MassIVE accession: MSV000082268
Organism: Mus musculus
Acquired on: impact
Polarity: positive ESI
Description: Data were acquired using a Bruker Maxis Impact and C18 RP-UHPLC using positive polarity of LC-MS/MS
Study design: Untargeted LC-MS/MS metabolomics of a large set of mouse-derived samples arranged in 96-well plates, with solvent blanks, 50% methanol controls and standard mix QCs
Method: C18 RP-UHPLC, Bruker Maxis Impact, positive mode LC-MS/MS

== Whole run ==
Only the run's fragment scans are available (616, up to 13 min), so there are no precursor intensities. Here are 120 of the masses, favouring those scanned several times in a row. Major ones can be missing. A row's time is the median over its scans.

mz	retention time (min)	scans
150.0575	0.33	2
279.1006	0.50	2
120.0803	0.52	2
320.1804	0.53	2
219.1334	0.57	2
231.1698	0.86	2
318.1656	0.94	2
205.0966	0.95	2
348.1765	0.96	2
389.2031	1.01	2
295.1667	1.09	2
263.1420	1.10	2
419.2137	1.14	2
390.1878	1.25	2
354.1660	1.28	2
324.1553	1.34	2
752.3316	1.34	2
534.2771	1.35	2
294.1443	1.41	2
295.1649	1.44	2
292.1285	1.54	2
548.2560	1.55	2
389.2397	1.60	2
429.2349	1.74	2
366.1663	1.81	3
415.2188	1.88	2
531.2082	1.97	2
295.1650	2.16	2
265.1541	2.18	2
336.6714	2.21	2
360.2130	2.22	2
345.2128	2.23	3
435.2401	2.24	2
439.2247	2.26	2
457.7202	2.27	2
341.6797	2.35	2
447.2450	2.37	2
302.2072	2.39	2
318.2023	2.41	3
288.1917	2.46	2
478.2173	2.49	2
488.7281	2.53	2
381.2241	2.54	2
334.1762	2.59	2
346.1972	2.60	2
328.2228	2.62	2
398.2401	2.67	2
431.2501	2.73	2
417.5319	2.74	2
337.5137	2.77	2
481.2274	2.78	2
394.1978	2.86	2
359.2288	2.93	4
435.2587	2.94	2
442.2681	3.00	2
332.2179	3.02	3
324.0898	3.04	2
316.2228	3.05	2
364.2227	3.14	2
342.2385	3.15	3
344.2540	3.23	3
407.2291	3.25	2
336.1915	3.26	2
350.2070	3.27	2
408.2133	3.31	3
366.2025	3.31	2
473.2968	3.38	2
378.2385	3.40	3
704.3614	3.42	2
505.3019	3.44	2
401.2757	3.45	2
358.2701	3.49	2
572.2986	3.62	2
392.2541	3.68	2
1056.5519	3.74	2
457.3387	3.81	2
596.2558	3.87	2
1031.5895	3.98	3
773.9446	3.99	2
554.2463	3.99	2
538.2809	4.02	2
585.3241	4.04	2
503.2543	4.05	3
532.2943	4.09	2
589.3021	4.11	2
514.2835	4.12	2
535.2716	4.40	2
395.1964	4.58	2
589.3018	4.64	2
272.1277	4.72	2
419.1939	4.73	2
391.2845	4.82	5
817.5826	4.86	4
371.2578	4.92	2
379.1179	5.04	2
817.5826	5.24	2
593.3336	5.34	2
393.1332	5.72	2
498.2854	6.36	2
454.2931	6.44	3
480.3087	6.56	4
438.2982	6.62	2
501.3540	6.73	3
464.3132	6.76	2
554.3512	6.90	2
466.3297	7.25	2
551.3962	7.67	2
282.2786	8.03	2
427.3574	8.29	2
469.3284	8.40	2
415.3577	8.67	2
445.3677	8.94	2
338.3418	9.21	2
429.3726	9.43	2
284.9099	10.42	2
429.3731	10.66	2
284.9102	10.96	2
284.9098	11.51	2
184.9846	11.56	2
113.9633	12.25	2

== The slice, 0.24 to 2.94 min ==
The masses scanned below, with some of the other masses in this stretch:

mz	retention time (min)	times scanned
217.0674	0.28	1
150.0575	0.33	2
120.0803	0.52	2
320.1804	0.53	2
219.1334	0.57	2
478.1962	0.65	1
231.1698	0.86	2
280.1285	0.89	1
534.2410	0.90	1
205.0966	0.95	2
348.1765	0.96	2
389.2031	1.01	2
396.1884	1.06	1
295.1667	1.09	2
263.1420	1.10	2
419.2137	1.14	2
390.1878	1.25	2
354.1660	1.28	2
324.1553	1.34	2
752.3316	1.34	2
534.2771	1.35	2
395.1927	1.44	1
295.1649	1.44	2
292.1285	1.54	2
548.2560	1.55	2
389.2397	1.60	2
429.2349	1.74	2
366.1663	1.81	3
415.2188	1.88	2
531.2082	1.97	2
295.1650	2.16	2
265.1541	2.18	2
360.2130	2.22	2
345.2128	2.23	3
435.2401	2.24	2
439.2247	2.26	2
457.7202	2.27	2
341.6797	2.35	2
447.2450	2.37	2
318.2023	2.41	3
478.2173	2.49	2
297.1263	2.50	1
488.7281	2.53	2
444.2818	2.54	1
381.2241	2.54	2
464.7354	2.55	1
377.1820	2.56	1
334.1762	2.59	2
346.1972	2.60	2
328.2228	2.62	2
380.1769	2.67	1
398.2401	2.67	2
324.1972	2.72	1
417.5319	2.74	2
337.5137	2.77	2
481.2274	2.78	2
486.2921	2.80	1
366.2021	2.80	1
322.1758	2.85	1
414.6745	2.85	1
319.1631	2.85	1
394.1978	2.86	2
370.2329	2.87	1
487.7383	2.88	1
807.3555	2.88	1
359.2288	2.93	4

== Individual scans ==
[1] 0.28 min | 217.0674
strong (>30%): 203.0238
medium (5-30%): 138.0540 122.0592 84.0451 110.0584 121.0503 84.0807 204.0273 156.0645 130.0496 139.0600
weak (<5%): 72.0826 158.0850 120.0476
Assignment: Low-mass fragments fit 121.0503 C5H5N4+. Formula: undetermined. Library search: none.

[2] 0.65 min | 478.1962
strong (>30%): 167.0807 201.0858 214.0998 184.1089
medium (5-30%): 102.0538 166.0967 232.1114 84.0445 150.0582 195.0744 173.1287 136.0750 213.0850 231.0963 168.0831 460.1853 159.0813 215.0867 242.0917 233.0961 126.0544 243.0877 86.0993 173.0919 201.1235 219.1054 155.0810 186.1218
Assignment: Neutral losses: H2O to 460.1853. Low-mass fragments fit 166.0967 C8H12N3O+, 155.0810 C7H11N2O2+, 126.0544 C6H8NO2+, 84.0445 C4H6NO+. Commonly read as 84.0445 (glutamate or glutamine fragment), though other structures fit. Formula: undetermined. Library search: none.

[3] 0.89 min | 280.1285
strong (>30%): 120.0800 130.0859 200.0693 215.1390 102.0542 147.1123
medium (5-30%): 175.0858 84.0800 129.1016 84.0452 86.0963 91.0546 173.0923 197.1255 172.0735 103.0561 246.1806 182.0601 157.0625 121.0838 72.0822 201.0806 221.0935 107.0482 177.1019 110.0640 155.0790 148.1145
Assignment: Likely asparaginyl-phenylalanine, NC(=O)CC(N)C(=O)NC(Cc1ccccc1)C(=O)O or a close isomer (C13H17N3O4, [M+H]+). Estimated probability 0.76. Class: Carboxylic acids and derivatives.
Peak formulas, by exact mass: m/z 84.0800 C5H10N+ (C8H8N2O4 lost) | m/z 86.0963 C5H12N+ (C8H6N2O4 lost) | m/z 91.0546 C7H7+ (C6H11N3O4 lost) | m/z 102.0542 C4H8NO2+ (C9H10N2O2 lost) | m/z 107.0482 C7H7O+ (C6H11N3O3 lost) | m/z 129.1016 C6H13N2O+ (C7H5NO3 lost) | m/z 130.0859 C6H12NO2+ (C7H6N2O2 lost) | m/z 157.0625 C9H7N3+• | m/z 173.0923 C7H13N2O3+ (C6H5NO lost) | m/z 175.0858 C10H11N2O+ (C3H7NO3 lost) | m/z 177.1019 C10H13N2O+ (C3H5NO3 lost) | m/z 182.0601 C12H8NO+ | m/z 200.0693 C12H10NO2+
Candidates for C13H17N3O4 [M+H]+, with the chance of each: asparaginyl-phenylalanine, NC(=O)CC(N)C(=O)NC(Cc1ccccc1)C(=O)O: 0.24 | NC(=O)C(Cc1ccccc1)NC(=O)C(N)CC(=O)O: 0.06 | other: 0.70

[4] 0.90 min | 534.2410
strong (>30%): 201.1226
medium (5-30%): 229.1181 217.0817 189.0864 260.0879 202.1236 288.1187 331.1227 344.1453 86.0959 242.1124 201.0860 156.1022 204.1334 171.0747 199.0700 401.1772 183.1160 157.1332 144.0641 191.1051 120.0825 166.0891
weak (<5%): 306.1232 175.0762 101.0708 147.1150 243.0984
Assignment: Low-mass fragments fit 157.1332 C8H17N2O+, 86.0959 C5H12N+. Formula: undetermined. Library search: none.

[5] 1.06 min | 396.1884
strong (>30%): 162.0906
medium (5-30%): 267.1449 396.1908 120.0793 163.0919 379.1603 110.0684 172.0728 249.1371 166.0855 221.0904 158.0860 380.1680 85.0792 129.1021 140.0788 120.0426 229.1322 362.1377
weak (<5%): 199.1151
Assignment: Neutral losses: C5H7NO3 to 267.1449. Low-mass fragments fit 129.1021 C6H13N2O+. Formula candidates: C20H27N3NaO4+, score 0.15. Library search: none.

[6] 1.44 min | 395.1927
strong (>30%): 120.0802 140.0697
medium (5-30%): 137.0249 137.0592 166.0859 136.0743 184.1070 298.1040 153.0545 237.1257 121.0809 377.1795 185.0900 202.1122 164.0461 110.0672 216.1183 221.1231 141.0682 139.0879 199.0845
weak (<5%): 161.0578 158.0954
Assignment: Low-mass fragments fit 153.0545 C8H9O3+. Formula candidates: C18H27N4O6+, score 0.32. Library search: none.

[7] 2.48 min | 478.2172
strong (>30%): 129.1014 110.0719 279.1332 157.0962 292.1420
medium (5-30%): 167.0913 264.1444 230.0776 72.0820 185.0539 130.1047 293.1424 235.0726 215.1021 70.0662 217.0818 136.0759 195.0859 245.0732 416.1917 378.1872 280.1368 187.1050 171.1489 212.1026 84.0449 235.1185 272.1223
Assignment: Tentative composition C23H32N3O8+. The call may need more than this one scan. Estimated probability 0.69.
Peak formulas, by exact mass: m/z 84.0449 C4H6NO+ | m/z 129.1014 C6H13N2O+ | m/z 136.0759 C8H10NO+ | m/z 157.0962 C7H13N2O2+ | m/z 167.0913 C6H15O5+ | m/z 171.1489 C9H19N2O+ | m/z 195.0859 C7H15O6+ | m/z 212.1026 C9H14N3O3+ | m/z 215.1021 C9H15N2O4+ | m/z 217.0818 C8H13N2O5+ | m/z 230.0776 C10H14O6+• | m/z 235.0726 C14H9N3O+• | m/z 264.1444 C11H22NO6+ | m/z 272.1223 C11H18N3O5+ | m/z 279.1332 C14H19N2O4+ (C9H13NO4 lost) | m/z 292.1420 C15H20N2O4+• | m/z 378.1872 C15H28N3O8+ (C8H4 lost)

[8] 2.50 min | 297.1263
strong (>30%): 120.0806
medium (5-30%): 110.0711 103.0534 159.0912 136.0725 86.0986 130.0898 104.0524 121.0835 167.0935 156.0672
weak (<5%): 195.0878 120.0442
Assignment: [M+H]+ of C14H20N2O3S; a weak lead is H-Phe-Met-OH, CSCCC(NC(=O)C(N)Cc1ccccc1)C(=O)O or something close to it. Estimated probability 0.68.
Peak formulas, by exact mass: m/z 103.0534 C8H7+ (C6H14N2O3S lost) | m/z 104.0524 C4H10NS+ (C10H11NO3 lost) | m/z 120.0442 C7H6NO+ (C7H15NO2S lost) | m/z 159.0912 C10H11N2+ (C4H10O3S lost)

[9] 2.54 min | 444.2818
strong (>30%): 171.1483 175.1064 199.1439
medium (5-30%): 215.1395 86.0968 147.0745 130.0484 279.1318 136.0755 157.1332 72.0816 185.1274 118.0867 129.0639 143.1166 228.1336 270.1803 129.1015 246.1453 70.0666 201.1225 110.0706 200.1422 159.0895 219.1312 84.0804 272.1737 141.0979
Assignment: C20H38N5O6+; most likely C20H37N5O6 as [M+H]+. No structure assigned. Estimated probability 0.89.
Peak formulas, by exact mass: m/z 84.0804 C5H10N+ | m/z 86.0968 C5H12N+ | m/z 110.0706 C5H8N3+ | m/z 118.0867 C5H12NO2+ | m/z 129.1015 C6H13N2O+ | m/z 136.0755 C8H10NO+ | m/z 143.1166 C7H15N2O+ | m/z 157.1332 C8H17N2O+ | m/z 171.1483 C9H19N2O+ | m/z 175.1064 C7H15N2O3+ | m/z 185.1274 C9H17N2O2+ | m/z 199.1439 C10H19N2O2+ | m/z 200.1422 C14H18N+ | m/z 201.1225 C9H17N2O3+ | m/z 228.1336 C10H18N3O3+ | m/z 270.1803 C13H24N3O3+ (C7H14N2O3 lost)
Candidates for C20H37N5O6 [M+H]+, with the chance of each: CC(NC(=O)C(NC(=O)C(N)C(C)C)C(C)C)C(=O)NCC(=O)NC(C(=O)O)C(C)C (in silico): 0.19 | other: 0.81

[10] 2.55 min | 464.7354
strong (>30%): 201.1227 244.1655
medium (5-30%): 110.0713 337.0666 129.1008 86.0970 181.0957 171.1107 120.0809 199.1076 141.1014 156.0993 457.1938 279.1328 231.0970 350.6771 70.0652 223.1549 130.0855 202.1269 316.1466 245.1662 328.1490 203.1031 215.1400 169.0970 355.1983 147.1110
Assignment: Low-mass fragments fit 70.0652 C4H8N+. Formula: undetermined. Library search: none.

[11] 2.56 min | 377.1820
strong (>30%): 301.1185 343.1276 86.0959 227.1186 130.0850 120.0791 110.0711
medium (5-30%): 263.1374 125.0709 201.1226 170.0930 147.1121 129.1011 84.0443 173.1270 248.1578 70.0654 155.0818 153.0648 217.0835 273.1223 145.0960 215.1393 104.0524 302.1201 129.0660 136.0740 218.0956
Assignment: [M+H]+ of C18H24N4O5; a weak lead is Asn-Pro-Phe, NC(=O)CC(N)C(=O)N1CCCC1C(=O)NC(Cc1ccccc1)C(=O)O or something close to it. Estimated probability 0.64.
Peak formulas, by exact mass: m/z 70.0654 C4H8N+ | m/z 84.0443 C4H6NO+ | m/z 86.0959 C5H12N+ | m/z 110.0711 C5H8N3+ | m/z 125.0709 C6H9N2O+ | m/z 129.0660 C5H9N2O2+ | m/z 129.1011 C6H13N2O+ | m/z 130.0850 C6H12NO2+ | m/z 136.0740 C6H8N4+• | m/z 145.0960 C6H13N2O2+ | m/z 147.1121 C6H15N2O2+ | m/z 153.0648 C7H9N2O2+ | m/z 155.0818 C7H11N2O2+ | m/z 173.1270 C8H17N2O2+ | m/z 201.1226 C9H17N2O3+ (C9H8N2O2 lost) | m/z 217.0835 C11H11N3O2+• | m/z 218.0956 C16H12N+ | m/z 263.1374 C14H19N2O3+ (C4H6N2O2 lost) | m/z 273.1223 C15H17N2O3+ (C3H8N2O2 lost) | m/z 301.1185 C16H17N2O4+ (C2H8N2O lost)

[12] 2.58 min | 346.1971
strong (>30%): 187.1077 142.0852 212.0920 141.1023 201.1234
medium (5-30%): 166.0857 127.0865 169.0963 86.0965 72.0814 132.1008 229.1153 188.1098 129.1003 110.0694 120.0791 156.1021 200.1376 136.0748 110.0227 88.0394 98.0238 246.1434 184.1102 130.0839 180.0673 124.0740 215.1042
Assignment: C15H28N3O6+; most likely C15H27N3O6 as [M+H]+. No structure assigned. Estimated probability 0.94.
Peak formulas, by exact mass: m/z 72.0814 C4H10N+ | m/z 86.0965 C5H12N+ | m/z 88.0394 C3H6NO2+ | m/z 98.0238 C4H4NO2+ | m/z 110.0227 C5H4NO2+ | m/z 127.0865 C6H11N2O+ | m/z 132.1008 C6H14NO2+ | m/z 136.0748 C8H10NO+ | m/z 141.1023 C7H13N2O+ | m/z 142.0852 C7H12NO2+ | m/z 156.1021 C8H14NO2+ (C7H14N2O4 lost) | m/z 166.0857 C9H12NO2+ (C6H16N2O4 lost) | m/z 169.0963 C8H13N2O2+ (C7H15NO4 lost) | m/z 187.1077 C8H15N2O3+ (C7H13NO3 lost) | m/z 201.1234 C9H17N2O3+ (C6H11NO3 lost) | m/z 246.1434 C10H20N3O4+ (C5H8O2 lost)

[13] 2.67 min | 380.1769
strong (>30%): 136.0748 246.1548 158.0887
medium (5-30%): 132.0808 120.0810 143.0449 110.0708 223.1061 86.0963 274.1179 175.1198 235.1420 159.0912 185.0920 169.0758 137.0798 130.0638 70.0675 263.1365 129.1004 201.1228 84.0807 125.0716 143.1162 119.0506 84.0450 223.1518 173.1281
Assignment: Low-mass fragments fit 173.1281 C8H17N2O2+, 159.0912 C10H11N2+, 143.0449 C5H7N2O3+, 132.0808 C9H10N+, 110.0708 C5H8N3+, 86.0963 C5H12N+, 84.0807 C5H10N+. Commonly read as 159.0912 (tryptophan immonium), 110.0708 (histidine immonium), 86.0963 (leucine or isoleucine immonium), though other structures fit. Formula: undetermined. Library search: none.

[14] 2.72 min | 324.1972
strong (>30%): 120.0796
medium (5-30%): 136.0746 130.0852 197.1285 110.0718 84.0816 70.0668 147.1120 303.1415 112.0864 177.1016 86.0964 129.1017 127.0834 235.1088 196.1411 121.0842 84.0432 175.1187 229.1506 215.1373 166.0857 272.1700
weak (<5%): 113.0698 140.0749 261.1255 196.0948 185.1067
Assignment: Low-mass fragments fit 112.0864 C5H10N3+, 86.0964 C5H12N+. Formula candidates: C21H26NO2+, score 0.36. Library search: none.

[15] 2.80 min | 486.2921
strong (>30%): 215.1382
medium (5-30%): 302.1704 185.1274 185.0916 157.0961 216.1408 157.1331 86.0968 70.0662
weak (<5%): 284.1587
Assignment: C22H40N5O7+; most likely C22H39N5O7 as [M+H]+. No structure assigned. Estimated probability 0.97. Class: Polypeptides.
Peak formulas, by exact mass: m/z 86.0968 C5H12N+ | m/z 157.0961 C7H13N2O2+ | m/z 157.1331 C8H17N2O+ | m/z 185.0916 C8H13N2O3+ | m/z 185.1274 C9H17N2O2+ | m/z 215.1382 C10H19N2O3+ | m/z 284.1587 C13H22N3O4+ | m/z 302.1704 C13H24N3O5+ (C9H16N2O2 lost)
Candidates for C22H39N5O7 [M+H]+, with the chance of each: CC(C)CC(N)C(=O)NC(C)C(=O)NC(CO)C(=O)N1CCCC1C(=O)NC(C(=O)O)C(C)C (in silico): 0.09 | CC(C)CC(NC(=O)C(C)N)C(=O)NC(CO)C(=O)N1CCCC1C(=O)NC(C(=O)O)C(C)C (in silico): 0.03 | other: 0.88

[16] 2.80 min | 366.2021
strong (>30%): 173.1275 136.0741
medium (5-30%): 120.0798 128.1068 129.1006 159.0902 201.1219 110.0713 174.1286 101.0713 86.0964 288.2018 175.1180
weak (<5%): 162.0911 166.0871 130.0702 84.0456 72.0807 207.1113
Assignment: C18H28N3O5+; most likely C18H27N3O5 as [M+H]+. No structure assigned. Estimated probability 0.97.
Peak formulas, by exact mass: m/z 72.0807 C4H10N+ | m/z 86.0964 C5H12N+ | m/z 101.0713 C4H9N2O+ | m/z 110.0713 C5H8N3+ | m/z 128.1068 C7H14NO+ | m/z 159.0902 C10H11N2+ | m/z 162.0911 C10H12NO+ | m/z 173.1275 C8H17N2O2+ (C10H11NO3 lost) | m/z 201.1219 C9H17N2O3+ (C9H11NO2 lost) | m/z 207.1113 C11H15N2O2+ (C7H13NO3 lost)

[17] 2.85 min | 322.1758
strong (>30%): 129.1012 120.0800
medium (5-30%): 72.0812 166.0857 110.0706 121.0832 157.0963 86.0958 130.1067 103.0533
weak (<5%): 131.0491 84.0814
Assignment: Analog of Valylphenylalanine (CC(C)C(N)C(=O)NC(Cc1ccccc1)C(=O)O); mass difference +57.0215, +C2H3NO. Likely C16H23N3O4, observed as [M+H]+. The link is tentative.
Peak formulas, by exact mass: m/z 72.0812 C4H10N+ | m/z 103.0533 C8H7+ | m/z 129.1012 C6H13N2O+ (C10H11NO3 lost) | m/z 131.0491 C9H7O+ (C7H17N3O3 lost) | m/z 166.0857 C9H12NO2+ (C7H12N2O2 lost)

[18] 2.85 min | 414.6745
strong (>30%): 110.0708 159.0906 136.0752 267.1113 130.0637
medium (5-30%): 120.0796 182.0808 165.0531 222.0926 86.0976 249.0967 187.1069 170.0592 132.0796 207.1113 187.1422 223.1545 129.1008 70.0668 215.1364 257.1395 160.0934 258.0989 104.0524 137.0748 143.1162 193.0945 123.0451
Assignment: Low-mass fragments fit 159.0906 C10H11N2+, 136.0752 C8H10NO+, 132.0796 C9H10N+, 110.0708 C5H8N3+. Commonly read as 159.0906 (tryptophan immonium), 136.0752 (tyrosine immonium), 110.0708 (histidine immonium), though other structures fit. Formula: undetermined. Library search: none.

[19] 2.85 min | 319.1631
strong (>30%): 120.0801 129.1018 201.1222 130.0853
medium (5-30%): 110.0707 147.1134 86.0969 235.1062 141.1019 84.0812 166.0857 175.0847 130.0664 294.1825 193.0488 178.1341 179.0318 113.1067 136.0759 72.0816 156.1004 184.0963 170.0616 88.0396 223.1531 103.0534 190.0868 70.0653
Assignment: Low-mass fragments fit 141.1019 C7H13N2O+, 136.0759 C8H10NO+, 129.1018 C6H13N2O+, 113.1067 C6H13N2+, 110.0707 C5H8N3+, 103.0534 C8H7+, 88.0396 C3H6NO2+, 84.0812 C5H10N+, 70.0653 C4H8N+. Commonly read as 110.0707 (histidine immonium), 84.0812 (lysine or pipecolate immonium), though other structures fit. Formula: undetermined. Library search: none.

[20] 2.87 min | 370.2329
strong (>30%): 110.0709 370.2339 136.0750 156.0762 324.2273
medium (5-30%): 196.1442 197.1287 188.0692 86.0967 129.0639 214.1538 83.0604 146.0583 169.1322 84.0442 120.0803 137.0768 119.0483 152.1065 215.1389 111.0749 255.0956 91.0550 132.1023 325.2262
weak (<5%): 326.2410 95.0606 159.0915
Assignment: Ion formula C18H32N3O5+; adduct and structure open. Estimated probability 0.94.
Peak formulas, by exact mass: m/z 83.0604 C4H7N2+ | m/z 84.0442 C4H6NO+ | m/z 86.0967 C5H12N+ | m/z 95.0606 C5H7N2+ | m/z 110.0709 C5H8N3+ | m/z 119.0483 C8H7O+ | m/z 132.1023 C6H14NO2+ | m/z 136.0750 C8H10NO+ | m/z 152.1065 C9H14NO+ | m/z 156.0762 C6H10N3O2+ | m/z 159.0915 C10H11N2+ | m/z 169.1322 C9H17N2O+ | m/z 188.0692 C11H10NO2+ | m/z 196.1442 C10H18N3O+ (C8H14O4 lost) | m/z 197.1287 C10H17N2O2+ (C8H15NO3 lost) | m/z 214.1538 C10H20N3O2+ (C8H12O3 lost) | m/z 215.1389 C10H19N2O3+ (C8H13NO2 lost) | m/z 255.0956 C11H15N2O5+ (C7H17N lost) | m/z 324.2273 C17H30N3O3+ (CH2O2 lost) | m/z 370.2339 C18H32N3O5+ precursor

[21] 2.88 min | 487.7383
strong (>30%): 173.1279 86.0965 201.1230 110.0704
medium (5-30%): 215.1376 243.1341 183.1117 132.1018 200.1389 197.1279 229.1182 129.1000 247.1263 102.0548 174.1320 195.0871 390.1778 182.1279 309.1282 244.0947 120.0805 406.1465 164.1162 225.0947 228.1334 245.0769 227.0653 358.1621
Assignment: Low-mass fragments fit 173.1279 C8H17N2O2+, 132.1018 C6H14NO2+, 110.0704 C5H8N3+, 102.0548 C4H8NO2+, 86.0965 C5H12N+. Commonly read as 110.0704 (histidine immonium), 86.0965 (leucine or isoleucine immonium), though other structures fit. Formula: undetermined. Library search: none.

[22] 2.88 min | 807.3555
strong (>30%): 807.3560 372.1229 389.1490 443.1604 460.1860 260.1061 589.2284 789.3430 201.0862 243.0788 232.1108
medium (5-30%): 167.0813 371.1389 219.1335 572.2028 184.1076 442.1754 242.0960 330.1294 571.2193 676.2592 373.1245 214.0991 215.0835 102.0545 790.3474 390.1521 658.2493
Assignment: Neutral losses: H2O to 789.3430. Low-mass fragments fit 102.0545 C4H8NO2+. Formula: undetermined. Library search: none.

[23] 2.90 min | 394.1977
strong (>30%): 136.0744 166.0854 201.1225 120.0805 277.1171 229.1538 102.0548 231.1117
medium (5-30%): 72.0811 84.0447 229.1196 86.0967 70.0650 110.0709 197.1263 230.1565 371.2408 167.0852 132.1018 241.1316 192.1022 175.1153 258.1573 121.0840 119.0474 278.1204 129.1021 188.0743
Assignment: Likely Glu-Val-Phe, CC(C)C(NC(=O)C(N)CCC(=O)O)C(=O)NC(Cc1ccccc1)C(=O)O or a close isomer (C19H27N3O6, [M+H]+). Estimated probability 0.88.
Peak formulas, by exact mass: m/z 70.0650 C4H8N+ | m/z 72.0811 C4H10N+ | m/z 84.0447 C4H6NO+ | m/z 86.0967 C5H12N+ | m/z 102.0548 C4H8NO2+ | m/z 110.0709 C5H8N3+ | m/z 129.1021 C6H13N2O+ | m/z 132.1018 C6H14NO2+ | m/z 136.0744 C8H10NO+ | m/z 166.0854 C9H12NO2+ | m/z 167.0852 C13H11+ | m/z 201.1225 C9H17N2O3+ (C10H11NO3 lost) | m/z 229.1196 C13H15N3O+• | m/z 229.1538 C11H21N2O3+ (C8H7NO3 lost) | m/z 231.1117 C13H15N2O2+ (C6H13NO4 lost) | m/z 241.1316 C15H17N2O+ (C4H11NO5 lost) | m/z 277.1171 C14H17N2O4+ (C5H11NO2 lost)
Candidates for C19H27N3O6 [M+H]+, with the chance of each: Glu-Val-Phe, CC(C)C(NC(=O)C(N)CCC(=O)O)C(=O)NC(Cc1ccccc1)C(=O)O: 0.06 | Glu-Phe-Val, CC(C)C(NC(=O)C(Cc1ccccc1)NC(=O)C(N)CCC(=O)O)C(=O)O: 0.04 | other: 0.90

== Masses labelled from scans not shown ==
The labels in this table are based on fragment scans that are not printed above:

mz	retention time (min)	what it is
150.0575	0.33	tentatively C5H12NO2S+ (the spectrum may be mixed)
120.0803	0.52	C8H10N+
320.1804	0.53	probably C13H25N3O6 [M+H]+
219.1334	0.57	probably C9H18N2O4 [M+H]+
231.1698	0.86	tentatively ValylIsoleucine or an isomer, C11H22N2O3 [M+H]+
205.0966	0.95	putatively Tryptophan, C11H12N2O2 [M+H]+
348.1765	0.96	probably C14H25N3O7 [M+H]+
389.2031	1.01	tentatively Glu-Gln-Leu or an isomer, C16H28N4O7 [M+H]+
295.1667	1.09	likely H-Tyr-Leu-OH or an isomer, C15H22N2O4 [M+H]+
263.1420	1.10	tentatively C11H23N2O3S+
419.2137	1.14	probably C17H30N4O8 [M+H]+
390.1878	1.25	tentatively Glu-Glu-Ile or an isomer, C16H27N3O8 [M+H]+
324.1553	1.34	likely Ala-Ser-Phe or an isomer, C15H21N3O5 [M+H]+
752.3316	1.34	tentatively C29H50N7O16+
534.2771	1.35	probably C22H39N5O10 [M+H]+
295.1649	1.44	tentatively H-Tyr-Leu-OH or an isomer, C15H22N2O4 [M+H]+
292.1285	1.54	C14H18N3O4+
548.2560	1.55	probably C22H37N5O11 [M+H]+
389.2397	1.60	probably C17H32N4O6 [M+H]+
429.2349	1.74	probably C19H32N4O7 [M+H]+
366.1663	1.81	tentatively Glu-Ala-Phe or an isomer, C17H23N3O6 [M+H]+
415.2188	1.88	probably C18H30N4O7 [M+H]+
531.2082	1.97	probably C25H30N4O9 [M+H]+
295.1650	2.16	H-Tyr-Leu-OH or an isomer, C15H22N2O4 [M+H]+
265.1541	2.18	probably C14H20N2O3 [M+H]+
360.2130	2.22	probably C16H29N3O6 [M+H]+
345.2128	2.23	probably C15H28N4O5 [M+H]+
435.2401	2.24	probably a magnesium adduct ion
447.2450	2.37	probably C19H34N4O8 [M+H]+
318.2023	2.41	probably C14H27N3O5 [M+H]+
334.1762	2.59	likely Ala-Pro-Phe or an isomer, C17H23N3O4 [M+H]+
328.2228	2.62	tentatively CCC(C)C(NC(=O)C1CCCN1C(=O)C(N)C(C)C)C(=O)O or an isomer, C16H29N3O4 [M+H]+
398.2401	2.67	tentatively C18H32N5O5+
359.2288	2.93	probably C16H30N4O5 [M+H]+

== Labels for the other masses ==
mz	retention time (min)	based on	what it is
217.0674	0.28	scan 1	unlabelled
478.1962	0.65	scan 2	unlabelled
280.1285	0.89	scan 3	likely asparaginyl-phenylalanine or an isomer, C13H17N3O4 [M+H]+
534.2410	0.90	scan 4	unlabelled
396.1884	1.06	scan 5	unlabelled
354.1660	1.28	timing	probably [M+H-2H2O]+ of the molecule that gives 390.1878 (tentatively Glu-Glu-Ile or an isomer)
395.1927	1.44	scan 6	unlabelled
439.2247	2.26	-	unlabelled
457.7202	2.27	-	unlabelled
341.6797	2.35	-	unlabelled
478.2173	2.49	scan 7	tentatively C23H32N3O8+
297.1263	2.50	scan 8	tentatively H-Phe-Met-OH or an isomer, C14H20N2O3S [M+H]+
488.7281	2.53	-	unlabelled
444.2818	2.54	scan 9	probably C20H37N5O6 [M+H]+
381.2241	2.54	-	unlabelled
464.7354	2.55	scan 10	unlabelled
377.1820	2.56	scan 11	tentatively Asn-Pro-Phe or an isomer, C18H24N4O5 [M+H]+
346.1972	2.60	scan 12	probably C15H27N3O6 [M+H]+
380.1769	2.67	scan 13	unlabelled
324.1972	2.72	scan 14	unlabelled
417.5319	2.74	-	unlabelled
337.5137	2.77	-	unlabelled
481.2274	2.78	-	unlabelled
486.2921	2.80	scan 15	probably C22H39N5O7 [M+H]+
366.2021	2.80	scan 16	probably C18H27N3O5 [M+H]+
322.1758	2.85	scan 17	probably C16H23N3O4 [M+H]+
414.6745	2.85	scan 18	unlabelled
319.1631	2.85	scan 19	unlabelled
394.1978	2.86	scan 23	likely Glu-Val-Phe or an isomer, C19H27N3O6 [M+H]+
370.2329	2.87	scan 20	C18H32N3O5+
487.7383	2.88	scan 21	unlabelled
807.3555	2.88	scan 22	unlabelled

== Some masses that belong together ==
- At 1.25 min, 2 masses probably come from one molecule, tentatively Glu-Glu-Ile or an isomer (C16H27N3O8): 390.1878 [M+H]+ and 354.1660 [M+H-2H2O]+.